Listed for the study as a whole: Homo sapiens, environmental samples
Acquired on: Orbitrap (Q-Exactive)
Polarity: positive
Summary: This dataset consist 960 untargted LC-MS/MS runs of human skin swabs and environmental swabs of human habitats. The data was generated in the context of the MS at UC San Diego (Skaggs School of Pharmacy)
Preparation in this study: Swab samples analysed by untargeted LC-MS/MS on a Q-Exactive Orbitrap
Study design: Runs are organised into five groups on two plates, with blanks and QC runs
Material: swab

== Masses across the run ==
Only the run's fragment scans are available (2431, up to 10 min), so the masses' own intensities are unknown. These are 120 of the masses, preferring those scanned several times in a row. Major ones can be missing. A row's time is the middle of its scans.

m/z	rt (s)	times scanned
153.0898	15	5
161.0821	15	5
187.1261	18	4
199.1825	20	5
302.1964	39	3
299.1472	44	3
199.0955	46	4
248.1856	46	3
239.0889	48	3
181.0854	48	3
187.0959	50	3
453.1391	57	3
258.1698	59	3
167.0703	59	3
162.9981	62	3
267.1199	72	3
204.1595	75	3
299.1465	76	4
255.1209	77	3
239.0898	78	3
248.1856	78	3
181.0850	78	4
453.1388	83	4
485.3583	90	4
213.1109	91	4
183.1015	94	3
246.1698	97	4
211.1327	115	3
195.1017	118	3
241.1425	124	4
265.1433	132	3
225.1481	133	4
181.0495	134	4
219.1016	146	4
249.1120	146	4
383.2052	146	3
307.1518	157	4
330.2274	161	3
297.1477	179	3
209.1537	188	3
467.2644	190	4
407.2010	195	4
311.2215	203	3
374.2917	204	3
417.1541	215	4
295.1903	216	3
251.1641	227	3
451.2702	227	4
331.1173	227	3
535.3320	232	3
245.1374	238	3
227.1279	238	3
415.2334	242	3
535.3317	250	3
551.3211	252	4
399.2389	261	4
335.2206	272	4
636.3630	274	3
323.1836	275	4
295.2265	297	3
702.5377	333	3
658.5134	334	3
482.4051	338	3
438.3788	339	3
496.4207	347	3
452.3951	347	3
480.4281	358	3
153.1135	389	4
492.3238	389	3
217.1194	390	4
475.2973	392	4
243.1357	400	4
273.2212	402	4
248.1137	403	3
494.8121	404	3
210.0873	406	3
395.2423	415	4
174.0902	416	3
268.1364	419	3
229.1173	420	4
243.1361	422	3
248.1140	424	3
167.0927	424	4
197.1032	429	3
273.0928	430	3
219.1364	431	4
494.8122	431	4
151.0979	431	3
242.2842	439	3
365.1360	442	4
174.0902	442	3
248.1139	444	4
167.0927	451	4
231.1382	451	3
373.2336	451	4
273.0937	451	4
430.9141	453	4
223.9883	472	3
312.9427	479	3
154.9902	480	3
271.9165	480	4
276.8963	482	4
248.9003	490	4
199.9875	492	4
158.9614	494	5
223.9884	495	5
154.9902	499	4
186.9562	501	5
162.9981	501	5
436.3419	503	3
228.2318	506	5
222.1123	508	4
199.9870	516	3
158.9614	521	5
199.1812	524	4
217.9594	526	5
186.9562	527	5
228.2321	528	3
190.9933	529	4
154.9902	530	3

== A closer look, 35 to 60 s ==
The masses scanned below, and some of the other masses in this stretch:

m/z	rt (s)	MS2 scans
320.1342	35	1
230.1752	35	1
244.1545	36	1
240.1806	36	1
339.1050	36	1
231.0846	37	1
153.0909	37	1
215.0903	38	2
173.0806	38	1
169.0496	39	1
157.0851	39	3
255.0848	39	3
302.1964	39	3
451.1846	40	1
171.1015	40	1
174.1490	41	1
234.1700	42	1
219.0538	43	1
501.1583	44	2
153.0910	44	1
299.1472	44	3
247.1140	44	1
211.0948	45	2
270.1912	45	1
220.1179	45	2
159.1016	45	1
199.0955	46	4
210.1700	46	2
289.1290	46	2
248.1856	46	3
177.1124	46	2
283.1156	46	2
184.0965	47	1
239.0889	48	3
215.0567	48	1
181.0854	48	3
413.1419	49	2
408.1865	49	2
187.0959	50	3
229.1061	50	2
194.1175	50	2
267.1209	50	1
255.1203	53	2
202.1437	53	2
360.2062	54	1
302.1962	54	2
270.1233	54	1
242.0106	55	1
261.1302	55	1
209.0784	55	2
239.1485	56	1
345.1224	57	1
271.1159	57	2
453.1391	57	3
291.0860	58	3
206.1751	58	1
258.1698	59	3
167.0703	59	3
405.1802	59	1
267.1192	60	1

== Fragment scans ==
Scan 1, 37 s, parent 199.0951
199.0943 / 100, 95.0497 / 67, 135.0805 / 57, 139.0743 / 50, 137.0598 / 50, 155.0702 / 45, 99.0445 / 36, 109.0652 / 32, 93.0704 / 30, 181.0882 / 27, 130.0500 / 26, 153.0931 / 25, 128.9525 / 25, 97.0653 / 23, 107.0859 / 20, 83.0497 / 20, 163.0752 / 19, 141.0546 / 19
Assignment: Neutral losses: 2 H2O to 163.0752, C2H4O2 to 139.0743. By mass alone: 155.0702 C8H11O3+, 141.0546 C7H9O3+, 130.0500 C5H8NO3+, 109.0652 C7H9O+, 107.0859 C8H11+, 99.0445 C5H7O2+, 97.0653 C6H9O+, 95.0497 C6H7O+, 93.0704 C7H9+, 83.0497 C5H7O+. No formula scored well. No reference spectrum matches.

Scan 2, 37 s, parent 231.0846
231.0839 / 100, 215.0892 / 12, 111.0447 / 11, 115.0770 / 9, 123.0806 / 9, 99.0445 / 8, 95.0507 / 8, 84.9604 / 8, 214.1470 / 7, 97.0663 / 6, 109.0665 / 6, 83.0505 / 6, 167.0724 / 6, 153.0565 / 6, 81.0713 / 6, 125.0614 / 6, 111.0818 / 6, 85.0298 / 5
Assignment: Ion formula probably C8H16NaO6+. This ion alone may not settle the call.

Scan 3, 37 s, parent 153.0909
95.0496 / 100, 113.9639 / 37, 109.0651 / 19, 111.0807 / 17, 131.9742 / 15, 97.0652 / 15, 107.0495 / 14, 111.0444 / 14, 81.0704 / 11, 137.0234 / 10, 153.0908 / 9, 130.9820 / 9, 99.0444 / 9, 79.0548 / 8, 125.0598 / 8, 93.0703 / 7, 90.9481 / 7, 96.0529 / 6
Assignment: Ion C9H13O2+, likely [M+H]+ of C9H12O2; structure open. (p = 0.70).
Assigned peaks:
- 79.0548 C6H7+
- 81.0704 C6H9+
- 93.0703 C7H9+
- 95.0496 C6H7O+
- 97.0652 C6H9O+
- 99.0444 C5H7O2+
- 107.0495 C7H7O+
- 109.0651 C7H9O+
- 111.0444 C6H7O2+
- 111.0807 C7H11O+
- 125.0598 C7H9O2+
- 153.0908 precursor

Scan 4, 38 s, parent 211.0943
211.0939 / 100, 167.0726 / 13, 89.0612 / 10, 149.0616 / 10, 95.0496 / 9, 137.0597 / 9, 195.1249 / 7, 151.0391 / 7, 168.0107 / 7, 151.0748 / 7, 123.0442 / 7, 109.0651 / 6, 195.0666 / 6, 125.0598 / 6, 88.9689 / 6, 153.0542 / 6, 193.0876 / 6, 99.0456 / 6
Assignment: Ion formula probably C9H16NaO4+. This scan alone may not settle the call.

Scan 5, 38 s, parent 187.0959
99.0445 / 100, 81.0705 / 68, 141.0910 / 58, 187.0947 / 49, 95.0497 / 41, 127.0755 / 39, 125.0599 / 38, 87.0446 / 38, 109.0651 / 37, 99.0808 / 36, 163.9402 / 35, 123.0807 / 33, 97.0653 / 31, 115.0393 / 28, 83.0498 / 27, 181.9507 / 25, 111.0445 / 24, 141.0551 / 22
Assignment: Neutral losses: CH2O2 to 141.0910, C2H6O to 141.0551, C2H4O2 to 127.0755. By mass alone: 141.0910 C8H13O2+, 141.0551 C7H9O3+, 127.0755 C7H11O2+, 125.0599 C7H9O2+, 115.0393 C5H7O3+, 111.0445 C6H7O2+, 109.0651 C7H9O+, 99.0808 C6H11O+, 99.0445 C5H7O2+, 97.0653 C6H9O+, 95.0497 C6H7O+, 87.0446 C4H7O2+, 83.0498 C5H7O+, 81.0705 C6H9+. No formula scored well. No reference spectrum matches.

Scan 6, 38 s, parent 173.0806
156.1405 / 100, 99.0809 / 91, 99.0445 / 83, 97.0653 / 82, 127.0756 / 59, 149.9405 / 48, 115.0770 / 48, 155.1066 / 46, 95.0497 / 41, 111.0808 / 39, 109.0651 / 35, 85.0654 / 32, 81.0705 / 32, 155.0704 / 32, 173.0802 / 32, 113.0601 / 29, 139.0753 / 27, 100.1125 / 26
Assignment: The ion is C8H13O4+. (p = 1.00).
Assigned peaks:
- 81.0705 C6H9+
- 85.0654 C5H9O+
- 95.0497 C6H7O+
- 97.0653 C6H9O+
- 99.0445 C5H7O2+
- 99.0809 C6H11O+
- 109.0651 C7H9O+
- 111.0808 C7H11O+
- 113.0601 C6H9O2+
- 127.0756 C7H11O2+
- 155.0704 C8H11O3+
- 173.0802 precursor

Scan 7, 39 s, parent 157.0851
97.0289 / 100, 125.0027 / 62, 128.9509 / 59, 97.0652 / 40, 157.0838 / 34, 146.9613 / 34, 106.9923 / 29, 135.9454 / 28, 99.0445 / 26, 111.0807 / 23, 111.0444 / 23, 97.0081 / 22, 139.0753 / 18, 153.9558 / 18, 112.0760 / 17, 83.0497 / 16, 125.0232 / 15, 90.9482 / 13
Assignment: Ion formula probably C8H13O3+. This scan alone may not settle the call.

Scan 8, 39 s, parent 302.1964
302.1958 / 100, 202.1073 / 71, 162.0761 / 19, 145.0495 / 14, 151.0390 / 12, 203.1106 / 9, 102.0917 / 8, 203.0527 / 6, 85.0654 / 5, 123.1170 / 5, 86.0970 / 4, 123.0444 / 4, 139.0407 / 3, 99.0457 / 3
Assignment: Ion formula probably C15H28NO5+. (p = 0.56).
Assigned peaks:
- 85.0654 C5H9O+
- 86.0970 C5H12N+
- 102.0917 C5H12NO+
- 123.0444 C7H7O2+
- 123.1170 C9H15+
- 145.0495 C6H9O4+
- 151.0390 C8H7O3+
- 162.0761 C6H12NO4+
- 202.1073 C9H16NO4+
- 302.1958 precursor
Ranked candidates for C15H27NO5 [M+H]+:
- CC1(C)CC(O)CC(C)(C)N1CCOC(=O)CCC(=O)O 22%
- CC1(C)CC(O)CC(C)(C)N1CCOC(=O)CCOC=O 8%
- none of these 70%

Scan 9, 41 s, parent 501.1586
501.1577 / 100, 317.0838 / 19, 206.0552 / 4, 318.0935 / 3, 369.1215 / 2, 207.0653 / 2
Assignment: [M+Na]+ of C20H30O13; a weak lead is COc1cc(OC)c(OC2OC(COC3OCC(O)(CO)C3O)C(O)C(O)C2O)c(OC)c1 or something close to it. (p = 0.51).
Assigned peaks:
- 206.0552 C9H11NaO4+•
- 207.0653 C11H11O4+
- 317.0838 C11H18NaO9+
- 501.1577 precursor

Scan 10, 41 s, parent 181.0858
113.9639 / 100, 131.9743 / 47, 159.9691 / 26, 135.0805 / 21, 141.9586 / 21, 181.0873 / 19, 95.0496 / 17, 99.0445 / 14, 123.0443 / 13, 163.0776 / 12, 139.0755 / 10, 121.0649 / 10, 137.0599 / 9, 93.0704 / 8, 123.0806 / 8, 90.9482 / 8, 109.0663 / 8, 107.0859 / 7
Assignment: Ion formula probably C10H13O3+. Some main peaks are unassigned, so the spectrum may be mixed.

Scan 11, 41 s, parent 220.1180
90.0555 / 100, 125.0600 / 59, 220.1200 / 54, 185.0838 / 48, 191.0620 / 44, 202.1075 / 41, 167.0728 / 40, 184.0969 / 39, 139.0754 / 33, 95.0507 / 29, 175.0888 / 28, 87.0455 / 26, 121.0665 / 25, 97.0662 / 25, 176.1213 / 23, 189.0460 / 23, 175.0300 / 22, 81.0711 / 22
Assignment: Neutral losses: H2O to 202.1075, 2 H2O to 184.0969. By mass alone: 90.0555 C3H8NO2+. No formula scored well. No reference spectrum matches.

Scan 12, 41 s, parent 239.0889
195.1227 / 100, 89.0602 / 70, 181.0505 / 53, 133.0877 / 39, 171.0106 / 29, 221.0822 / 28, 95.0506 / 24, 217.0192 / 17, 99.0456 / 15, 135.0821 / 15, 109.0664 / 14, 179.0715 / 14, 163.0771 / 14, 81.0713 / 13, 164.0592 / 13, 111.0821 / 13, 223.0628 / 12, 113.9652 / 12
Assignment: By mass alone: 89.0602 C4H9O2+. Possible markers: 89.0602 (polyethylene glycol unit). No formula scored well. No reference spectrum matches.

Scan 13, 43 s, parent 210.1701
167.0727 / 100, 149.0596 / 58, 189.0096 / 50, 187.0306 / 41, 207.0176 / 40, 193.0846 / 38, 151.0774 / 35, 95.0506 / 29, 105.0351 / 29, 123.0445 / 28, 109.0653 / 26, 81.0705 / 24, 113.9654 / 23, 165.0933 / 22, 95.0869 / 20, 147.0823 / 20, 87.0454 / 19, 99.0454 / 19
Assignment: No formula scored well. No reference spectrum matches.

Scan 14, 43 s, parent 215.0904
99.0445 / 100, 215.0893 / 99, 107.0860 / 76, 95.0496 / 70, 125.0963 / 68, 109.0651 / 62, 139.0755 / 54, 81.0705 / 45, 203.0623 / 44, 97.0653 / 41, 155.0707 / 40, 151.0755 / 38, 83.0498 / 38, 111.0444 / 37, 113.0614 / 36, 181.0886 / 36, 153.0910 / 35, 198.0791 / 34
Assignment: Neutral losses: CH2O2 + H2O to 151.0755. By mass alone: 155.0707 C8H11O3+, 111.0444 C6H7O2+, 109.0651 C7H9O+, 107.0860 C8H11+, 99.0445 C5H7O2+, 97.0653 C6H9O+, 95.0496 C6H7O+, 83.0498 C5H7O+, 81.0705 C6H9+. No formula scored well. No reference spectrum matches.

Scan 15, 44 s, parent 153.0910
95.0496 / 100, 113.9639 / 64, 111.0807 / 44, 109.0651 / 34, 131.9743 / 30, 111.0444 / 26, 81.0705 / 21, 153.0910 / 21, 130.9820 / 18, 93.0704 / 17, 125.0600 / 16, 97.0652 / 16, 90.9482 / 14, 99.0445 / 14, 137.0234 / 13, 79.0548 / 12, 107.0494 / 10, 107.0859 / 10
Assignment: Ion C9H13O2+, likely [M+H]+ of C9H12O2; structure open. (p = 0.70).
Assigned peaks:
- 79.0548 C6H7+
- 81.0705 C6H9+
- 93.0704 C7H9+
- 95.0496 C6H7O+
- 97.0652 C6H9O+
- 99.0445 C5H7O2+
- 107.0494 C7H7O+
- 107.0859 C8H11+
- 109.0651 C7H9O+
- 111.0444 C6H7O2+
- 111.0807 C7H11O+
- 125.0600 C7H9O2+
- 153.0910 precursor

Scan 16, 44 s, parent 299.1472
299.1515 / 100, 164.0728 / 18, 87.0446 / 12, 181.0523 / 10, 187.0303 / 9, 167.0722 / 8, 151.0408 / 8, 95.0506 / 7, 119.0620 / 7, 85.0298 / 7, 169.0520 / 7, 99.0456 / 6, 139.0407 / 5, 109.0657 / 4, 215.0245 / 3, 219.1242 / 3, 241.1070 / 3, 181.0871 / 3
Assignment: By mass alone: 87.0446 C4H7O2+. No formula scored well. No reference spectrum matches.

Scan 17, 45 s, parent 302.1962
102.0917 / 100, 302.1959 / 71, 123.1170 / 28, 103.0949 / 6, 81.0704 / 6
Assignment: [M+H]+ of C15H27NO5; best candidate, uncertain: CC1(C)CC(OC(=O)CCC(=O)O)CC(C)(C)N1CCO. (p = 0.66).
Assigned peaks:
- 81.0704 C6H9+
- 102.0917 C5H12NO+
- 123.1170 C9H15+
- 302.1959 precursor
Ranked candidates for C15H27NO5 [M+H]+:
- CC1(C)CC(OC(=O)CCC(=O)O)CC(C)(C)N1CCO 66%
- CC1(C)CC(O)CC(C)(C)N1CCOC(=O)CCC(=O)O 5%
- CCON1C(C)(C)CC(OC(=O)CCC(=O)O)CC1(C)C 4%
- CC(O)N1C(C)(C)CC(OC(=O)CCC(=O)O)CC1(C)C 3%
- none of these 22%

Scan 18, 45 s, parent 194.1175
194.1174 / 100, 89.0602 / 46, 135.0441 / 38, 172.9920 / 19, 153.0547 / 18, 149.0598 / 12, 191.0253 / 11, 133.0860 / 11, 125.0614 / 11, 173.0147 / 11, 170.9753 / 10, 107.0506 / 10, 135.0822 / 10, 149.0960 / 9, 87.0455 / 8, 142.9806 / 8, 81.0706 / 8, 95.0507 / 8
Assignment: The ion is C11H16NO2+.

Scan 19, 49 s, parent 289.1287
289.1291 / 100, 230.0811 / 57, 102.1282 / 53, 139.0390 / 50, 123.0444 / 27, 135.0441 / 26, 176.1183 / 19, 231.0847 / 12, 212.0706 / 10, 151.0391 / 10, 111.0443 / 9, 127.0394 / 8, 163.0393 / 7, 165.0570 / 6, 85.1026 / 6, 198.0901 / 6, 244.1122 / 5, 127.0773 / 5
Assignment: The ion is C14H17N4O3+. This scan alone may not settle the call. (p = 0.92).
Assigned peaks:
- 111.0443 C6H7O2+
- 123.0444 C7H7O2+
- 127.0394 C6H7O3+
- 135.0441 C8H7O2+
- 139.0390 C7H7O3+
- 151.0391 C8H7O3+
- 163.0393 C9H7O3+
- 165.0570 C12H7N+•
- 176.1183 C10H14N3+
- 198.0901 C11H10N4+•
- 212.0706 C13H10NO2+
- 230.0811 C13H12NO3+
- 289.1291 precursor

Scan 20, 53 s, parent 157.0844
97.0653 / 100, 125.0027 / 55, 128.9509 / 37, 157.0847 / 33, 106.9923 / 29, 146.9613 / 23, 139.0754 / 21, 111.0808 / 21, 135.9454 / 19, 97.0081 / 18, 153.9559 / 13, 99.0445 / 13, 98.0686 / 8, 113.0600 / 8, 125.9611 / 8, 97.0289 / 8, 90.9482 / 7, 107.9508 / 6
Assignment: By mass alone: 113.0600 C6H9O2+, 111.0808 C7H11O+, 99.0445 C5H7O2+, 97.0653 C6H9O+, 97.0289 C5H5O2+. No formula scored well. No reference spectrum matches.

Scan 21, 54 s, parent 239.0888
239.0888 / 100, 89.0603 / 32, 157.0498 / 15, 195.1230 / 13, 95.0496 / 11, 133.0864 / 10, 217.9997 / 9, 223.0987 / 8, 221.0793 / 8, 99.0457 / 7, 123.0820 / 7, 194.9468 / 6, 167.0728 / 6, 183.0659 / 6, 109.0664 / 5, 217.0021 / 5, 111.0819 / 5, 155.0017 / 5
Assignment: Ion formula probably C10H16NaO5+.

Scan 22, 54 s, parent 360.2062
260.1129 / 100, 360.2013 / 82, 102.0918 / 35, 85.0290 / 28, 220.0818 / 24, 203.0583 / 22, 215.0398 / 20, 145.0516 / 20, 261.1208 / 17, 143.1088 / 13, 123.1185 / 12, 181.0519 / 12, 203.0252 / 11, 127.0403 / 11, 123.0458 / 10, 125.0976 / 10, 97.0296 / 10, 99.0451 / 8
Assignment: By mass alone: 102.0918 C5H12NO+, 85.0290 C4H5O2+. No formula scored well. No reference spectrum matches.

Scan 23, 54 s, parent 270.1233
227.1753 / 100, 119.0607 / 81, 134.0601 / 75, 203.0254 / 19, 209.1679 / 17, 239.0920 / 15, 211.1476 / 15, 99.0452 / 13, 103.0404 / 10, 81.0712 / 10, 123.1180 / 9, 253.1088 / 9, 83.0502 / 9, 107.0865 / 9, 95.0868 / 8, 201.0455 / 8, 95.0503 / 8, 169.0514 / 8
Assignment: By mass alone: 119.0607 C7H7N2+. No formula scored well. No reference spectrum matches.

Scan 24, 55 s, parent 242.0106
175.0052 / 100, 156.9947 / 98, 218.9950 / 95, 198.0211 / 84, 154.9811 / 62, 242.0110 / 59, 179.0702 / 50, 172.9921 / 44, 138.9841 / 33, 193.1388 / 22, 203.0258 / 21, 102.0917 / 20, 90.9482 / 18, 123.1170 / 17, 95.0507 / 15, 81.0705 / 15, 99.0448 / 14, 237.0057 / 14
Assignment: Probably not a sample metabolite as such: iron adduct ion, FeC8H12NO4+. (p = 0.91)

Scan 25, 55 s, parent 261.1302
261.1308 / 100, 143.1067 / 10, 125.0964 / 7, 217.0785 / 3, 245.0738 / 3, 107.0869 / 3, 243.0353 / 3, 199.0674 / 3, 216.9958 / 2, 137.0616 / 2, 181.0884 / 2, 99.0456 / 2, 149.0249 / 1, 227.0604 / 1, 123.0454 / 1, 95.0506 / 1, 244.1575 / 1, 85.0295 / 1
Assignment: The ion is C10H22NaO6+. This ion alone may not settle the call.

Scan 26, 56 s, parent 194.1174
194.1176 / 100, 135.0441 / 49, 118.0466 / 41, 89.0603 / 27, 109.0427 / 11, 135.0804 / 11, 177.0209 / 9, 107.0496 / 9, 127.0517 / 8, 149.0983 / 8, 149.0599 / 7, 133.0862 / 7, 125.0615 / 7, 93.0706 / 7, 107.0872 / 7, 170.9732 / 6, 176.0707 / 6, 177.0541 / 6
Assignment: The ion is C11H16NO2+.

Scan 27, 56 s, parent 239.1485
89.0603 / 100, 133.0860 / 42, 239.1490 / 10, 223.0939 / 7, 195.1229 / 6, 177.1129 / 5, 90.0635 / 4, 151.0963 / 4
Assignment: [M+H]+ of C10H22O6; best candidate, uncertain: pentaethylene glycol, OCCOCCOCCOCCOCCO. (p = 0.52).
Assigned peaks:
- 89.0603 C4H9O2+
- 133.0860 C6H13O3+
- 151.0963 C6H15O4+
- 177.1129 C8H17O4+
- 195.1229 C8H19O5+
- 239.1490 precursor
Ranked candidates for C10H22O6 [M+H]+:
- pentaethylene glycol, OCCOCCOCCOCCOCCO 52%
- none of these 48%

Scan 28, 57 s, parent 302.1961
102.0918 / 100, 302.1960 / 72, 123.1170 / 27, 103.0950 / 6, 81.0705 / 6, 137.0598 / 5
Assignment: [M+H]+ of C15H27NO5; best candidate, uncertain: CC1(C)CC(OC(=O)CCC(=O)O)CC(C)(C)N1CCO. (p = 0.66).
Assigned peaks:
- 81.0705 C6H9+
- 102.0918 C5H12NO+
- 123.1170 C9H15+
- 137.0598 C8H9O2+
- 302.1960 precursor
Ranked candidates for C15H27NO5 [M+H]+:
- CC1(C)CC(OC(=O)CCC(=O)O)CC(C)(C)N1CCO 66%
- CC1(C)CC(O)CC(C)(C)N1CCOC(=O)CCC(=O)O 5%
- CCON1C(C)(C)CC(OC(=O)CCC(=O)O)CC1(C)C 4%
- CC(O)N1C(C)(C)CC(OC(=O)CCC(=O)O)CC1(C)C 3%
- none of these 22%

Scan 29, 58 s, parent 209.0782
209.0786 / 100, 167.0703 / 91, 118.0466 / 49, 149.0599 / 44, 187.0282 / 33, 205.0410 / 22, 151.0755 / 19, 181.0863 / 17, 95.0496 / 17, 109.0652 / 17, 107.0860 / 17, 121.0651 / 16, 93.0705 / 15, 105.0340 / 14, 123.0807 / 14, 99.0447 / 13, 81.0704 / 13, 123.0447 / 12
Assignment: Ion C9H14NaO4+, likely [M+Na]+ of C9H14O4; structure open. This scan alone may not settle the call. (p = 0.81).
Assigned peaks:
- 81.0704 C6H9+
- 93.0705 C7H9+
- 95.0496 C6H7O+
- 99.0447 C5H7O2+
- 105.0340 C7H5O+
- 107.0860 C8H11+
- 109.0652 C7H9O+
- 121.0651 C8H9O+
- 123.0447 C7H7O2+
- 149.0599 C9H9O2+
- 151.0755 C9H11O2+
- 167.0703 C9H11O3+
- 209.0786 precursor

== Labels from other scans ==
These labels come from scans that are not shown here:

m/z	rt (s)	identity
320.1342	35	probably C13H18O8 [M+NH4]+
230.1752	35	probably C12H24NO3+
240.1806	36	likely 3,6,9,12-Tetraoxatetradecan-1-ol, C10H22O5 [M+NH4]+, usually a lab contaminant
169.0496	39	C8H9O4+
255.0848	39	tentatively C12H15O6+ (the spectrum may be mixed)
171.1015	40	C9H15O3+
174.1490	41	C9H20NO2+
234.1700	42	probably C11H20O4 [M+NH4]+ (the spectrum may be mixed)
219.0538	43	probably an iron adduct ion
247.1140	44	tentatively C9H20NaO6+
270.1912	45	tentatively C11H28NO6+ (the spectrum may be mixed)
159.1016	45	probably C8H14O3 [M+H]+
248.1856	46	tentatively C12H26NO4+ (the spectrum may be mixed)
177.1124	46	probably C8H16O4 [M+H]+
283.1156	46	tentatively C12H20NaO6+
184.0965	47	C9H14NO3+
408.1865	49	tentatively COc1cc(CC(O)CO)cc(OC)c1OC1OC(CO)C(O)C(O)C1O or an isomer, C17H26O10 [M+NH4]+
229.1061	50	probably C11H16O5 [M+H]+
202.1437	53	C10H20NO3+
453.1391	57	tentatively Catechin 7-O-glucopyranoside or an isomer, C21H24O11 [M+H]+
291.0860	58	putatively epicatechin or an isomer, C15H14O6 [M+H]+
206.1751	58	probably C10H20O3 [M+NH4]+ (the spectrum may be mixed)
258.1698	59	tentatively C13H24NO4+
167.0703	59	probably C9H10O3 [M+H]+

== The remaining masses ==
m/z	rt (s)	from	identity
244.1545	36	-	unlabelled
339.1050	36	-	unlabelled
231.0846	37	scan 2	tentatively C8H16NaO6+
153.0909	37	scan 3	probably C9H12O2 [M+H]+
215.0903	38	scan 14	unlabelled
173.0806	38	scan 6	C8H13O4+
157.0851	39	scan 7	tentatively C8H13O3+
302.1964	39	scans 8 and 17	tentatively CC1(C)CC(OC(=O)CCC(=O)O)CC(C)(C)N1CCO, C15H27NO5 [M+H]+, usually a lab contaminant
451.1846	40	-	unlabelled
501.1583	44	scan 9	tentatively COc1cc(OC)c(OC2OC(COC3OCC(O)(CO)C3O)C(O)C(O)C2O)c(OC)c1 or an isomer, C20H30O13 [M+Na]+
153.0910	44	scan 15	probably C9H12O2 [M+H]+
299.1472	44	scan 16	unlabelled
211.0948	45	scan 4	tentatively C9H16NaO4+
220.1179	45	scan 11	unlabelled
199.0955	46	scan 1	unlabelled
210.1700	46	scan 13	unlabelled
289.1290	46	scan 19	probably C14H17N4O3+
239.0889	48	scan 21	tentatively C10H16NaO5+
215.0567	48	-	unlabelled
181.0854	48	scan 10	tentatively C10H13O3+ (the spectrum may be mixed)
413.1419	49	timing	probably [M+Na]+ of the molecule that gives 408.1865 (tentatively COc1cc(CC(O)CO)cc(OC)c1OC1OC(CO)C(O)C(O)C1O or an isomer)
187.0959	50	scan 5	unlabelled
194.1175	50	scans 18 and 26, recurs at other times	probably C11H16NO2+ (perhaps background, or a peak's tail)
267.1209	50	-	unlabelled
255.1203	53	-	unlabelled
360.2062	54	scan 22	unlabelled
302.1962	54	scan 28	tentatively CC1(C)CC(OC(=O)CCC(=O)O)CC(C)(C)N1CCO, C15H27NO5 [M+H]+, usually a lab contaminant
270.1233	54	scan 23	unlabelled
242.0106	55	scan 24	probably an iron adduct ion
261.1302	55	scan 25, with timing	probably [M+Na]+ of the molecule that gives 239.1485 (tentatively pentaethylene glycol), usually a lab contaminant
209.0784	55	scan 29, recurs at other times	probably C9H14O4 [M+Na]+ (perhaps background, or a peak's tail)
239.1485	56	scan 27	tentatively pentaethylene glycol, C10H22O6 [M+H]+, usually a lab contaminant
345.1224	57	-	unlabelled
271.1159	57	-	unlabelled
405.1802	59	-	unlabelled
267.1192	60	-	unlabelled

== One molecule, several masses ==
- At 49 s, 2 masses probably come from one molecule, tentatively COc1cc(CC(O)CO)cc(OC)c1OC1OC(CO)C(O)C(O)C1O or an isomer (C17H26O10): 408.1865 [M+NH4]+ and 413.1419 [M+Na]+.
- At 56 s, 2 masses probably come from one molecule, tentatively pentaethylene glycol (C10H22O6), usually a lab contaminant: 239.1485 [M+H]+ and 261.1302 [M+Na]+.